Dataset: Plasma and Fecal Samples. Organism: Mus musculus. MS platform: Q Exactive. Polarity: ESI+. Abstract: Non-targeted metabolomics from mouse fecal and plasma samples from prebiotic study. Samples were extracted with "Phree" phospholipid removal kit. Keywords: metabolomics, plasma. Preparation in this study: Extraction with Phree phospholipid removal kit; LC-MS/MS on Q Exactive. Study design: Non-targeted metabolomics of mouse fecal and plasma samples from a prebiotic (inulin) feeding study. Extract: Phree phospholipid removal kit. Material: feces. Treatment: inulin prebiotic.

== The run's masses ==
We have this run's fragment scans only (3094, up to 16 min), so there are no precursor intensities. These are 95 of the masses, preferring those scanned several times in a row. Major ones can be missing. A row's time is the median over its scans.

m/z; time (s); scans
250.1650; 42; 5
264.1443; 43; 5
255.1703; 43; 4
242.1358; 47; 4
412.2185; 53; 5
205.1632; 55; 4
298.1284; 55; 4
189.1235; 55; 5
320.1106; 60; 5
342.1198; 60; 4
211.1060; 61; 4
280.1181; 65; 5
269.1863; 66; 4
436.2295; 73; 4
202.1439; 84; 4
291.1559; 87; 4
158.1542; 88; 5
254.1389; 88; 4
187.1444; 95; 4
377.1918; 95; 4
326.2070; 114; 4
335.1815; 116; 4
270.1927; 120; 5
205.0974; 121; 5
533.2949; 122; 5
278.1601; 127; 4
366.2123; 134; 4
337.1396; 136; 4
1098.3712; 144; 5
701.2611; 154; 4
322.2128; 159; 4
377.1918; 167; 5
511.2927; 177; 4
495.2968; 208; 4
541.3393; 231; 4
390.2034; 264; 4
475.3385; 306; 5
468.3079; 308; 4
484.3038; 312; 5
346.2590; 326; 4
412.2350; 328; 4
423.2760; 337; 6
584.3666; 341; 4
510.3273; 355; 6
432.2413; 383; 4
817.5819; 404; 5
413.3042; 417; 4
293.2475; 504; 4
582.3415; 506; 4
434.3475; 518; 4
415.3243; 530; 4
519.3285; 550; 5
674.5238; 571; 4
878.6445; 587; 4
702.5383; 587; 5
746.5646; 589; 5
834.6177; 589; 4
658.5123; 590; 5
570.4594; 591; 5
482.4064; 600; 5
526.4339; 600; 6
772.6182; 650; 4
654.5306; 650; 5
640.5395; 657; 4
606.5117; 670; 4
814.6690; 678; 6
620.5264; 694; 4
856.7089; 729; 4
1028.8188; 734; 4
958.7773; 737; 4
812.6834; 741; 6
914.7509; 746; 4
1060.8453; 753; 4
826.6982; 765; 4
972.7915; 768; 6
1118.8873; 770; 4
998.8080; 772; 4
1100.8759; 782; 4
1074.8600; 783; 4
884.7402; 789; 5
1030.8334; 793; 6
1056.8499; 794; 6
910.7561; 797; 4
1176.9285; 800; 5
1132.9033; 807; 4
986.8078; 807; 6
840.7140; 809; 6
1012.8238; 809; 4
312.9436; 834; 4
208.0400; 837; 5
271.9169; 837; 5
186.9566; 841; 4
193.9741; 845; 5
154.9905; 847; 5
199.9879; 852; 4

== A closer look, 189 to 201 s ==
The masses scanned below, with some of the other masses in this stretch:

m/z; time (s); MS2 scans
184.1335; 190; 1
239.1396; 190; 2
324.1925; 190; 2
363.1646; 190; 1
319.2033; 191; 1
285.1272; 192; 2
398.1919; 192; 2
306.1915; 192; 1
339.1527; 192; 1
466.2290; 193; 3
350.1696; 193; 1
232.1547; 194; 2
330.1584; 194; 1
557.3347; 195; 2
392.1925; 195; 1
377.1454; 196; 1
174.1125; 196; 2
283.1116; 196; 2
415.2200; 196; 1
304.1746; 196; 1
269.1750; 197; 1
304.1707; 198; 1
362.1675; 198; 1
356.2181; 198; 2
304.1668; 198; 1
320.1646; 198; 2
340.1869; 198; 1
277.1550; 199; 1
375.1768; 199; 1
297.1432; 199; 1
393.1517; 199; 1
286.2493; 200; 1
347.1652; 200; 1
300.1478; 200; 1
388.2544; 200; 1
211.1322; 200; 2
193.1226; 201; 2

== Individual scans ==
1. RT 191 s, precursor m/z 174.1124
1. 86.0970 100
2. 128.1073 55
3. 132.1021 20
Tentatively N-acetyl-l-leucine, CC(=O)NC(CC(C)C)C(=O)O or a related isomer (C8H15NO3, [M+H]+). Estimated probability 0.64. Class: Carboxylic acids and derivatives.
Assigned peaks: 86.0970 C5H12N+ loss of C3H4O3 | 128.1073 C7H14NO+ loss of CH2O2 | 132.1021 C6H14NO2+ loss of C2H2O

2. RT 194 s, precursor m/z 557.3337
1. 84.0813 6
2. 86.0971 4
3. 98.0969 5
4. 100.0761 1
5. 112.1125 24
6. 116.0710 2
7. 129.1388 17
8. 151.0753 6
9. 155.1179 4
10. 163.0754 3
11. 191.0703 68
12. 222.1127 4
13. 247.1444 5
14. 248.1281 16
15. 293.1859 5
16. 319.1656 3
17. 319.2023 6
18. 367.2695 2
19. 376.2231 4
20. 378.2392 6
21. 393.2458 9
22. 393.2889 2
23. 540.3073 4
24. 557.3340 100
Best ion formula, uncertain: C30H45N4O6+. Estimated probability 0.56.
Assigned peaks: 84.0813 C5H10N+ | 86.0971 C5H12N+ | 98.0969 C6H12N+ | 112.1125 C7H14N+ | 129.1388 C7H17N2+ | 151.0753 C9H11O2+ | 155.1179 C8H15N2O+ | 163.0754 C10H11O2+ | 191.0703 C11H11O3+ | 222.1127 C12H16NO3+ | 247.1444 C14H19N2O2+ | 248.1281 C14H18NO3+ | 293.1859 C16H25N2O3+ | 319.1656 C17H23N2O4+ | 319.2023 C18H27N2O3+ | 376.2231 C20H30N3O4+ loss of C10H15NO2 | 378.2392 C20H32N3O4+ loss of C10H13NO2 | 393.2458 C29H31N+• | 540.3073 C30H42N3O6+ loss of NH3 | 557.3340 C30H45N4O6+ precursor

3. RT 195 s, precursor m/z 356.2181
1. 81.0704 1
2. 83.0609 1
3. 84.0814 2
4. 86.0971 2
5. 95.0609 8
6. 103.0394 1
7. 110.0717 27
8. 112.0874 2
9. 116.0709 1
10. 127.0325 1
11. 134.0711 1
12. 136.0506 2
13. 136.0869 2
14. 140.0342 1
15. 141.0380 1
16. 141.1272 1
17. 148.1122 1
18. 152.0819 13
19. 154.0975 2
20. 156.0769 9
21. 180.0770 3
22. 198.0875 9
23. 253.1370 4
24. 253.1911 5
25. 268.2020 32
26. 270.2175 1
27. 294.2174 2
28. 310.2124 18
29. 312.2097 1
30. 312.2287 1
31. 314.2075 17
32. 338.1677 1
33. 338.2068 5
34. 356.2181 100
Best ion formula, uncertain: C17H30N3O5+. Estimated probability 0.60.
Chance of each structure for C17H29N3O5 [M+H]+: N(alpha)-acetyl-N(tele)-(1,4-dihydroxynonan-3-yl)-histidine, CCCCCC(O)C(CCO)n1cnc(CC(NC(C)=O)C(=O)O)c1: 0.41 | other: 0.59
Assigned peaks: 84.0814 C5H10N+ | 86.0971 C5H12N+ | 95.0609 C5H7N2+ | 110.0717 C5H8N3+ | 112.0874 C5H10N3+ | 116.0709 C5H10NO2+ | 136.0506 C6H6N3O+ | 136.0869 C7H10N3+ | 152.0819 C7H10N3O+ | 154.0975 C7H12N3O+ | 156.0769 C6H10N3O2+ | 180.0770 C8H10N3O2+ loss of C9H20O3 | 198.0875 C8H12N3O3+ loss of C9H18O2 | 253.1911 C14H25N2O2+ loss of C3H5NO3 | 268.2020 C14H26N3O2+ loss of C3H4O3 | 294.2174 C16H28N3O2+ loss of CH2O3 | 310.2124 C16H28N3O3+ loss of CH2O2 | 314.2075 C15H28N3O4+ loss of C2H2O | 338.2068 C17H28N3O4+ loss of H2O | 356.2181 C17H30N3O5+ precursor

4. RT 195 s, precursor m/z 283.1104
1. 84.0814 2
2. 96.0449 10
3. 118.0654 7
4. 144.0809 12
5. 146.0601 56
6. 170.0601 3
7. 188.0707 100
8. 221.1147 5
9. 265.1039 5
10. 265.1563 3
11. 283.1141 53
Small ions: 144.0809 C10H10N+, 118.0654 C8H8N+, 96.0449 C5H6NO+. Ranked ion formulas (unconfirmed): C13H19N2O3S+ 0.42.

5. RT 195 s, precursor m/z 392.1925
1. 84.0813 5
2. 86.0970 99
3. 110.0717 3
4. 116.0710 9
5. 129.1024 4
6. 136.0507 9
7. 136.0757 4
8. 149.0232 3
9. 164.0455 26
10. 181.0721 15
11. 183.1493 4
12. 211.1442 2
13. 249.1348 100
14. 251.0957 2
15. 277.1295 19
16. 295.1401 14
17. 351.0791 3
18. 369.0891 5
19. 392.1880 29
Small ions: 116.0710 C5H10NO2+, 86.0970 C5H12N+, 84.0813 C5H10N+. Possible markers: 86.0970 (leucine or isoleucine immonium).

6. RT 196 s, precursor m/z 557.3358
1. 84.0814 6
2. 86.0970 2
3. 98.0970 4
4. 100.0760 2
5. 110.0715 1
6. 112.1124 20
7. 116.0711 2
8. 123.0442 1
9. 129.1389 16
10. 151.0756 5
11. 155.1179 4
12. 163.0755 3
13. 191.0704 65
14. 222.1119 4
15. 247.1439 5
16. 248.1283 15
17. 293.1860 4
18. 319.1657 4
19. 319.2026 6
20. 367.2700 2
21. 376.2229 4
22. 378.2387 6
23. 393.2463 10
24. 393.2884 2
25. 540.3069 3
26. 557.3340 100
Best ion formula, uncertain: C30H45N4O6+. Estimated probability 0.56.
Assigned peaks: 84.0814 C5H10N+ | 98.0970 C6H12N+ | 112.1124 C7H14N+ | 129.1389 C7H17N2+ | 151.0756 C9H11O2+ | 155.1179 C8H15N2O+ | 163.0755 C10H11O2+ | 191.0704 C11H11O3+ | 222.1119 C12H16NO3+ | 247.1439 C14H19N2O2+ | 248.1283 C14H18NO3+ | 293.1860 C16H25N2O3+ | 319.1657 C17H23N2O4+ | 319.2026 C18H27N2O3+ | 376.2229 C20H30N3O4+ loss of C10H15NO2 | 378.2387 C20H32N3O4+ loss of C10H13NO2 | 393.2463 C29H31N+• | 540.3069 C30H42N3O6+ loss of NH3 | 557.3340 C30H45N4O6+ precursor

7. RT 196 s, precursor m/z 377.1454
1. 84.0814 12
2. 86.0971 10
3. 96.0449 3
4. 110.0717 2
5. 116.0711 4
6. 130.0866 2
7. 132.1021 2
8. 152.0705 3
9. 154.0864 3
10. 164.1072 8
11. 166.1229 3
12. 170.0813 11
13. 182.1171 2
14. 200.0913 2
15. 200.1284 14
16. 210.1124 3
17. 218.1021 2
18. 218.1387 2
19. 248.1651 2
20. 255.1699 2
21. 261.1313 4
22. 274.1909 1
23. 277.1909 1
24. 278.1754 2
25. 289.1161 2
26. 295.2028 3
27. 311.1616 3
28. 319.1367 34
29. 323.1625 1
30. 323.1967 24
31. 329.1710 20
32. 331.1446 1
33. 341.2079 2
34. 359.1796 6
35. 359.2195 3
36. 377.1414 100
Small ions: 166.1229 C10H16NO+, 164.1072 C10H14NO+, 154.0864 C8H12NO2+, 130.0866 C6H12NO2+, 116.0711 C5H10NO2+, 96.0449 C5H6NO+, 86.0971 C5H12N+, 84.0814 C5H10N+. Possible markers: 86.0971 (leucine or isoleucine immonium), 84.0814 (lysine or pipecolate immonium).

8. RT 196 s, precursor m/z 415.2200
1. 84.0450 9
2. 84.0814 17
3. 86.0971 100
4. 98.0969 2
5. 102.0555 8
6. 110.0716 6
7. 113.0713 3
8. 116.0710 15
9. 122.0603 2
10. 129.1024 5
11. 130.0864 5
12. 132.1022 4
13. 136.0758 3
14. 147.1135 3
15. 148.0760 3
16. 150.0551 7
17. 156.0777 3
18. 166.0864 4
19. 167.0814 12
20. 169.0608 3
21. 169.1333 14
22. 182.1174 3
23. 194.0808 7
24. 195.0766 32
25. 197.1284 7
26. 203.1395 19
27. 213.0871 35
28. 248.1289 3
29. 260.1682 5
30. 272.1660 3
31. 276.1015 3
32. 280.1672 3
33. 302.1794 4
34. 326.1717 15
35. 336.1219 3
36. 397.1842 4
Small ions: 116.0710 C5H10NO2+, 110.0716 C5H8N3+, 102.0555 C4H8NO2+, 86.0971 C5H12N+, 84.0814 C5H10N+, 84.0450 C4H6NO+. Possible markers: 86.0971 (leucine or isoleucine immonium), 84.0814 (lysine or pipecolate immonium).

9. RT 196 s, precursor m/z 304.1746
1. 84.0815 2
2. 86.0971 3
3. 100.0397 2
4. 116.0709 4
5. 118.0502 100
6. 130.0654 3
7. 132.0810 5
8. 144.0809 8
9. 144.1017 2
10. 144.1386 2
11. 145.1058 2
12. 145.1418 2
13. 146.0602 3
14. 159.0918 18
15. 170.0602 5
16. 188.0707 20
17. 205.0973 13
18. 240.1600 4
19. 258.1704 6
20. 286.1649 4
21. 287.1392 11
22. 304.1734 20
C14H26NO6+; most likely C14H25NO6 as [M+H]+. No structure assigned. A better scan would help confirm this. Estimated probability 0.75.
Assigned peaks: 116.0709 C5H10NO2+ loss of C9H16O4 | 118.0502 C4H8NO3+ loss of C10H18O3 | 132.0810 C9H10N+ | 144.0809 C10H10N+ | 188.0707 C11H10NO2+ | 258.1704 C13H24NO4+ loss of CH2O2 | 304.1734 C14H26NO6+ precursor

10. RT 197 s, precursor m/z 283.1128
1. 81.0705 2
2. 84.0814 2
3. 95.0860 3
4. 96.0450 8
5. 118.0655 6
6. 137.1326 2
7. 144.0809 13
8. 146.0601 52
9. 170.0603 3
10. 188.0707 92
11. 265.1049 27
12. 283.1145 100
Small ions: 144.0809 C10H10N+, 118.0655 C8H8N+, 96.0450 C5H6NO+.

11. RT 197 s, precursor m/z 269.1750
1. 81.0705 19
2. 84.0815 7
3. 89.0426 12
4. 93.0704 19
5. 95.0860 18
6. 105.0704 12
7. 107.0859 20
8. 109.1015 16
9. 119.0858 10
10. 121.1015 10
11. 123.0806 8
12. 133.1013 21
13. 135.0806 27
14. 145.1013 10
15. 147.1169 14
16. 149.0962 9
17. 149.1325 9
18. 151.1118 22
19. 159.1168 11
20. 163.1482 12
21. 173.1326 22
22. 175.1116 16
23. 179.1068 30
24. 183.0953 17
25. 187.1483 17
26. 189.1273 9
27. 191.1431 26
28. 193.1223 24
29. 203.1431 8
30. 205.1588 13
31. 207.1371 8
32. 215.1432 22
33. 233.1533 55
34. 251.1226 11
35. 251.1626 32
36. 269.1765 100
Losses from the precursor: 2 H2O to 233.1533, 3 H2O to 215.1432, CH2O2 + H2O to 205.1588. Small ions: 163.1482 C12H19+, 151.1118 C10H15O+, 149.1325 C11H17+, 149.0962 C10H13O+, 147.1169 C11H15+, 135.0806 C9H11O+, 133.1013 C10H13+, 123.0806 C8H11O+, 121.1015 C9H13+, 119.0858 C9H11+, 109.1015 C8H13+, 107.0859 C8H11+, 105.0704 C8H9+, 95.0860 C7H11+, 93.0704 C7H9+, 84.0815 C5H10N+, 81.0705 C6H9+.

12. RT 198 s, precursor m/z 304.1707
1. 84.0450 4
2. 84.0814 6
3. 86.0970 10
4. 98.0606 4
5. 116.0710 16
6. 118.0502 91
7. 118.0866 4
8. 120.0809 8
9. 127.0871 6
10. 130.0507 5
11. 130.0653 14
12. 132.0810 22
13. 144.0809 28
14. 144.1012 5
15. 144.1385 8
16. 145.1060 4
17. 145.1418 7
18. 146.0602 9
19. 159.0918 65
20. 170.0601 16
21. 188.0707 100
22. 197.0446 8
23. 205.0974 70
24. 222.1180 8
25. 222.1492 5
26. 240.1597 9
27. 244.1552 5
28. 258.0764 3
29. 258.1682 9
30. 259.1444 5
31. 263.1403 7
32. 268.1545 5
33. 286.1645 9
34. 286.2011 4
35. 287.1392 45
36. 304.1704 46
Small ions: 144.1385 C8H18NO+, 144.0809 C10H10N+, 132.0810 C9H10N+, 130.0653 C9H8N+, 130.0507 C5H8NO3+, 127.0871 C6H11N2O+, 120.0809 C8H10N+, 118.0502 C4H8NO3+, 116.0710 C5H10NO2+, 86.0970 C5H12N+, 84.0814 C5H10N+.

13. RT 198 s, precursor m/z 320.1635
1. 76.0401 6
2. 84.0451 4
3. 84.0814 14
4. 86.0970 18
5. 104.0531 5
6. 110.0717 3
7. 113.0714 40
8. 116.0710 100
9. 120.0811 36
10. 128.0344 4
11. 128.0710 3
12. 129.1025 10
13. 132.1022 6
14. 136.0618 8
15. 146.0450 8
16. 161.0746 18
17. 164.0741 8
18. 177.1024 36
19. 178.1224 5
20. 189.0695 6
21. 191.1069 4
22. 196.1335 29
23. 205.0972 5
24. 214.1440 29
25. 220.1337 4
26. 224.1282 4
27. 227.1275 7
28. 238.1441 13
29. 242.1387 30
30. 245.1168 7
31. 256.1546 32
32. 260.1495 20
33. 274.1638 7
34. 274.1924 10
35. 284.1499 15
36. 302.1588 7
C13H26N3O4S+; most likely C13H25N3O4S as [M+H]+. No structure assigned. Estimated probability 0.88. Class: Carboxylic acids and derivatives. A better scan would help confirm this.
Chance of each structure for C13H25N3O4S [M+H]+: Gly-Met-Leu, CSCCC(NC(=O)CN)C(=O)NC(CC(C)C)C(=O)O: 0.06 | Gly-Met-Ile, CCC(C)C(NC(=O)C(CCSC)NC(=O)CN)C(=O)O: 0.04 | other: 0.90
Assigned peaks: 76.0401 C2H6NO2+ | 84.0814 C5H10N+ | 86.0970 C5H12N+ | 104.0531 C4H10NS+ | 113.0714 C5H9N2O+ | 116.0710 C5H10NO2+ | 120.0811 C8H10N+ | 129.1025 C6H13N2O+ loss of C7H13NO3S | 132.1022 C6H14NO2+ loss of C7H12N2O2S | 146.0450 C5H8NO4+ loss of C8H18N2S | 161.0746 C6H13N2OS+ loss of C7H13NO3 | 164.0741 C6H14NO2S+ loss of C7H12N2O2 | 177.1024 C10H13N2O+ | 178.1224 C11H16NO+ | 189.0695 C7H13N2O2S+ loss of C6H13NO2 | 191.1069 C12H15O2+ | 196.1335 C11H18NO2+ loss of C2H8N2O2S | 205.0972 C11H13N2O2+ | 214.1440 C11H20NO3+ loss of C2H6N2OS | 227.1275 C12H19O4+ loss of CH7N3S | 238.1441 C13H20NO3+ | 242.1387 C12H20NO4+ loss of CH6N2S | 256.1546 C13H22NO4+ loss of H4N2S

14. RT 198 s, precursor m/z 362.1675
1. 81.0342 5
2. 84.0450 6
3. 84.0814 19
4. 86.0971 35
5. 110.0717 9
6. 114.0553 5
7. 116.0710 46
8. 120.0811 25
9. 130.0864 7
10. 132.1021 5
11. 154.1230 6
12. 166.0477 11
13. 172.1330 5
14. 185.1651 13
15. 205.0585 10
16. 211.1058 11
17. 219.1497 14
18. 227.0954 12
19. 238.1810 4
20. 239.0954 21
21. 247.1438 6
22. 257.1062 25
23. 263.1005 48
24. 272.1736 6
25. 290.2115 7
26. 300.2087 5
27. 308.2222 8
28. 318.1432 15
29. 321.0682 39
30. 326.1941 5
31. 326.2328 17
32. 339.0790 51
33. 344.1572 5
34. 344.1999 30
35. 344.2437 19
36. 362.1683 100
Losses from the precursor: H2O to 344.1572. Small ions: 154.1230 C9H16NO+, 132.1021 C6H14NO2+, 130.0864 C6H12NO2+, 120.0811 C8H10N+, 116.0710 C5H10NO2+, 114.0553 C5H8NO2+, 86.0971 C5H12N+, 84.0814 C5H10N+, 84.0450 C4H6NO+, 81.0342 C5H5O+. Possible markers: 120.0811 (phenylalanine immonium), 86.0971 (leucine or isoleucine immonium), 84.0814 (lysine or pipecolate immonium).

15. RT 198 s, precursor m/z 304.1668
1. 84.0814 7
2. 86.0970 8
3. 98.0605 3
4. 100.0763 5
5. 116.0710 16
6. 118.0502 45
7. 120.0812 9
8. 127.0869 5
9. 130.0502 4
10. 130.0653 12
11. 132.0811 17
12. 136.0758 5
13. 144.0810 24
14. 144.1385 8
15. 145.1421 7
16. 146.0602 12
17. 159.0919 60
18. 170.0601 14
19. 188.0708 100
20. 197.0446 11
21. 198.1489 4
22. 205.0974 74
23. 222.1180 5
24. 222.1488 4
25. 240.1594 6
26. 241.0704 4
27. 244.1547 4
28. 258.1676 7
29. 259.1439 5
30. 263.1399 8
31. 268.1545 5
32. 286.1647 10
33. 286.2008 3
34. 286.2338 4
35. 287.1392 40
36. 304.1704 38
[M+H]+ of C16H21N3O3; probably Val-trp, CC(C)C(N)C(=O)NC(Cc1c[nH]c2ccccc12)C(=O)O or a near isomer. Estimated probability 0.73. Class: Carboxylic acids and derivatives.
Chance of each structure for C16H21N3O3 [M+H]+: Val-trp, CC(C)C(N)C(=O)NC(Cc1c[nH]c2ccccc12)C(=O)O: 0.24 | tryptophylvaline, CC(C)C(NC(=O)C(N)Cc1c[nH]c2ccccc12)C(=O)O: 0.09 | other: 0.67
Assigned peaks: 84.0814 C5H10N+ | 86.0970 C5H12N+ | 100.0763 C5H10NO+ | 116.0710 C5H10NO2+ loss of C11H12N2O | 118.0502 C4H8NO3+ loss of C12H14N2 | 120.0812 C8H10N+ loss of C8H12N2O3 | 127.0869 C6H11N2O+ loss of C10H11NO2 | 130.0502 C5H8NO3+ loss of C11H14N2 | 130.0653 C9H8N+ loss of C7H14N2O3 | 132.0811 C9H10N+ loss of C7H12N2O3 | 136.0758 C8H10NO+ loss of C8H12N2O2 | 144.0810 C10H10N+ loss of C6H12N2O3 | 144.1385 C8H18NO+ loss of C8H4N2O2 | 146.0602 C9H8NO+ loss of C7H14N2O2 | 159.0919 C10H11N2+ loss of C6H11NO3 | 170.0601 C11H8NO+ loss of C5H14N2O2 | 188.0708 C11H10NO2+ loss of C5H12N2O | 205.0974 C11H13N2O2+ loss of C5H9NO | 259.1439 C15H19N2O2+ loss of CH3NO | 263.1399 C14H19N2O3+ loss of C2H3N | 287.1392 C16H19N2O3+ loss of NH3

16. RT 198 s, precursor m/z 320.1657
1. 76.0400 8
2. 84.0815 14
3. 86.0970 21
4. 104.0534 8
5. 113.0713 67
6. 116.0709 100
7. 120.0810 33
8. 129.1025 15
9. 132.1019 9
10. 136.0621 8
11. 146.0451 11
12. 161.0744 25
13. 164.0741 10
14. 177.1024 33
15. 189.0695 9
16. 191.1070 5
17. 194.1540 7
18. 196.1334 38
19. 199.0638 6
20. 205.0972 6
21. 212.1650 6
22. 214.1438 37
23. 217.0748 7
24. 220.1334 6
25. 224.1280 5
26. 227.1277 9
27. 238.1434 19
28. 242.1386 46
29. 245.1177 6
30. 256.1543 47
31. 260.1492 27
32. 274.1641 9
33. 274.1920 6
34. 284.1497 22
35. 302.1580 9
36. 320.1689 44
Best ion formula, uncertain: C13H26N3O4S+. A better scan would help confirm this. Estimated probability 0.60.
Assigned peaks: 76.0400 C2H6NO2+ | 84.0815 C5H10N+ | 86.0970 C5H12N+ | 104.0534 C4H10NS+ | 113.0713 C5H9N2O+ | 116.0709 C5H10NO2+ | 120.0810 C8H10N+ | 129.1025 C6H13N2O+ loss of C7H13NO3S | 132.1019 C6H14NO2+ loss of C7H12N2O2S | 146.0451 C5H8NO4+ loss of C8H18N2S | 161.0744 C6H13N2OS+ loss of C7H13NO3 | 164.0741 C6H14NO2S+ loss of C7H12N2O2 | 177.1024 C10H13N2O+ | 189.0695 C7H13N2O2S+ loss of C6H13NO2 | 191.1070 C12H15O2+ | 194.1540 C12H20NO+ loss of CH6N2O3S | 196.1334 C11H18NO2+ loss of C2H8N2O2S | 205.0972 C11H13N2O2+ | 212.1650 C12H22NO2+ loss of CH4N2O2S | 214.1438 C11H20NO3+ loss of C2H6N2OS | 220.1334 C13H18NO2+ | 224.1280 C12H18NO3+ | 227.1277 C12H19O4+ loss of CH7N3S | 238.1434 C13H20NO3+ | 242.1386 C12H20NO4+ loss of CH6N2S | 256.1543 C13H22NO4+ loss of H4N2S

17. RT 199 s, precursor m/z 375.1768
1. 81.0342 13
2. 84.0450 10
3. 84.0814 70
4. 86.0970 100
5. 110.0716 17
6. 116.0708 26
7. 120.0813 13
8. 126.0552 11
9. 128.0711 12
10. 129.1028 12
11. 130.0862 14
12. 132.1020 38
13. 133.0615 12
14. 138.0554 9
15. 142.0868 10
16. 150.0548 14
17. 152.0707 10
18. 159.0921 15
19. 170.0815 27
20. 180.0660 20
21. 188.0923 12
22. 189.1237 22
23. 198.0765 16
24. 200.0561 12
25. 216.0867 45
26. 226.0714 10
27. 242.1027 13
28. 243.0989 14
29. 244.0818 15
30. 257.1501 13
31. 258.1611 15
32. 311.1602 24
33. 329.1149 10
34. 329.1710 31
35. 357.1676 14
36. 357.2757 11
C16H27N2O8+; most likely C16H26N2O8 as [M+H]+. No structure assigned. A better scan would help confirm this. Estimated probability 0.76.
Assigned peaks: 81.0342 C5H5O+ | 84.0450 C4H6NO+ | 84.0814 C5H10N+ | 86.0970 C5H12N+ | 116.0708 C5H10NO2+ | 120.0813 C8H10N+ | 126.0552 C6H8NO2+ | 128.0711 C6H10NO2+ | 129.1028 C6H13N2O+ | 130.0862 C6H12NO2+ | 132.1020 C6H14NO2+ | 133.0615 C4H9N2O3+ | 138.0554 C7H8NO2+ | 142.0868 C7H12NO2+ | 150.0548 C8H8NO2+ | 152.0707 C8H10NO2+ | 159.0921 C10H11N2+ | 170.0815 C8H12NO3+ | 180.0660 C9H10NO3+ loss of C7H17NO5 | 188.0923 C8H14NO4+ loss of C8H13NO4 | 189.1237 C8H17N2O3+ loss of C8H10O5 | 198.0765 C9H12NO4+ loss of C7H15NO4 | 200.0561 C8H10NO5+ loss of C8H17NO3 | 216.0867 C9H14NO5+ loss of C7H13NO3 | 226.0714 C10H12NO5+ loss of C6H15NO3 | 242.1027 C11H16NO5+ loss of C5H11NO3 | 243.0989 C10H15N2O5+ loss of C6H12O3 | 244.0818 C10H14NO6+ loss of C6H13NO2 | 257.1501 C12H21N2O4+ loss of C4H6O4 | 311.1602 C15H23N2O5+ loss of CH2O2 + H2O | 329.1710 C15H25N2O6+ loss of CH2O2 | 357.1676 C16H25N2O7+ loss of H2O

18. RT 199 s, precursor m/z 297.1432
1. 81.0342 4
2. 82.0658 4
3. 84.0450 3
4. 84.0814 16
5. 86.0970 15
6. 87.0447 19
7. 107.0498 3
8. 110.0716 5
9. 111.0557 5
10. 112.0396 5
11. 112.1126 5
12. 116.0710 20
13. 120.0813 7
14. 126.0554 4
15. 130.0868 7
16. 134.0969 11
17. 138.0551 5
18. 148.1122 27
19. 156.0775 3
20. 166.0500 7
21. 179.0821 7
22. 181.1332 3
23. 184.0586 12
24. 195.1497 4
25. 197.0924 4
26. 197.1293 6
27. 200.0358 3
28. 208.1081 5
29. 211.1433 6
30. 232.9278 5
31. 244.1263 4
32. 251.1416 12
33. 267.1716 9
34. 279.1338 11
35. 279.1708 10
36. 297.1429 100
Losses from the precursor: H2O to 279.1338, C3H2O3 to 211.1433. Small ions: 148.1122 C10H14N+, 138.0551 C7H8NO2+, 134.0969 C9H12N+, 130.0868 C6H12NO2+, 126.0554 C6H8NO2+, 120.0813 C8H10N+, 116.0710 C5H10NO2+, 112.1126 C7H14N+, 112.0396 C5H6NO2+, 111.0557 C5H7N2O+, 110.0716 C5H8N3+, 107.0498 C7H7O+, 87.0447 C4H7O2+, 86.0970 C5H12N+, 84.0814 C5H10N+, 84.0450 C4H6NO+, 82.0658 C5H8N+, 81.0342 C5H5O+. Possible markers: 120.0813 (phenylalanine immonium), 110.0716 (histidine immonium), 86.0970 (leucine or isoleucine immonium). Ranked ion formulas (unconfirmed): C14H21N2O5+ 0.47.

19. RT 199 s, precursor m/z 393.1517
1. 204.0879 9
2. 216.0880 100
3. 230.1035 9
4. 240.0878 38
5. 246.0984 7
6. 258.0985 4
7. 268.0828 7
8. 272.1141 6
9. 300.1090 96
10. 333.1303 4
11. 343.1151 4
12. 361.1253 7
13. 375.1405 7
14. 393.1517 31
[M+H]+ of C16H20N6O6; best candidate, uncertain: COC(=O)NC(C(=O)OC)C(O)Cc1c(C)nc2n(C)c3nc[nH]c3c(=O)n12. Estimated probability 0.67. Class: Carboxylic acids and derivatives.
Chance of each structure for C16H20N6O6 [M+H]+: COC(=O)NC(C(=O)OC)C(O)Cc1c(C)nc2n(C)c3nc[nH]c3c(=O)n12: 0.67 | COC(=O)NC(CC(O)c1c(C)nc2n(C)c3nc[nH]c3c(=O)n12)C(=O)OC (in silico): 0.03 | other: 0.30
Assigned peaks: 300.1090 C14H14N5O3+ loss of C2H7NO3 | 333.1303 C14H17N6O4+ loss of C2H4O2 | 361.1253 C15H17N6O5+ loss of CH4O | 375.1405 C16H19N6O5+ loss of H2O | 393.1517 C16H21N6O6+ precursor

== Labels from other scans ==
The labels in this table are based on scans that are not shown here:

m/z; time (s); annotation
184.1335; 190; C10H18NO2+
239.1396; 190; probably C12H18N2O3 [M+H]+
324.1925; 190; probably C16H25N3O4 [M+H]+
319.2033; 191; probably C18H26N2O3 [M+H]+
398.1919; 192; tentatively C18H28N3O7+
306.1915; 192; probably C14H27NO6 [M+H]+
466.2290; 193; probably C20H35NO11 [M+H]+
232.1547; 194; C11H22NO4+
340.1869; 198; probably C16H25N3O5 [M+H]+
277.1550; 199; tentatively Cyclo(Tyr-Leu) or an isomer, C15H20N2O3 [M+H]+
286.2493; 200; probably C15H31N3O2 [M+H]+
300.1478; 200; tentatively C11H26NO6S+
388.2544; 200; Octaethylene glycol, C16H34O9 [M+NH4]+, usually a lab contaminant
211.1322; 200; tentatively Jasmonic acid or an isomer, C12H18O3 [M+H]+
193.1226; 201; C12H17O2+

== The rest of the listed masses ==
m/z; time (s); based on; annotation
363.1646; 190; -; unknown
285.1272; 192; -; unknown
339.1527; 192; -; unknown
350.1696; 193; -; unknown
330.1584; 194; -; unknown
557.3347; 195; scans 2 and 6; tentatively C30H45N4O6+
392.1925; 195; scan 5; unknown
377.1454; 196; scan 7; unknown
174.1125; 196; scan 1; tentatively N-acetyl-l-leucine or an isomer, C8H15NO3 [M+H]+
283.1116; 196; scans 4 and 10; unknown
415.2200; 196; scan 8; unknown
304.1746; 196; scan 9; probably C14H25NO6 [M+H]+
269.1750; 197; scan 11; unknown
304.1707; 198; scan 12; unknown
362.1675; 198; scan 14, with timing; probably [M+Na]+ of the molecule that gives 340.1869 (C16H25N3O5)
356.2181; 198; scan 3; tentatively C17H30N3O5+
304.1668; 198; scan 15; likely Val-trp or an isomer, C16H21N3O3 [M+H]+
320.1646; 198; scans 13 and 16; probably C13H25N3O4S [M+H]+
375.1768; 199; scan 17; probably C16H26N2O8 [M+H]+
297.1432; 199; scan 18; unknown
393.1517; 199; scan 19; tentatively COC(=O)NC(C(=O)OC)C(O)Cc1c(C)nc2n(C)c3nc[nH]c3c(=O)n12, C16H20N6O6 [M+H]+
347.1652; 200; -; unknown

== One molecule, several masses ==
- At 198 s, 2 masses probably come from one molecule, C16H25N3O5: 340.1869 [M+H]+ and 362.1675 [M+Na]+.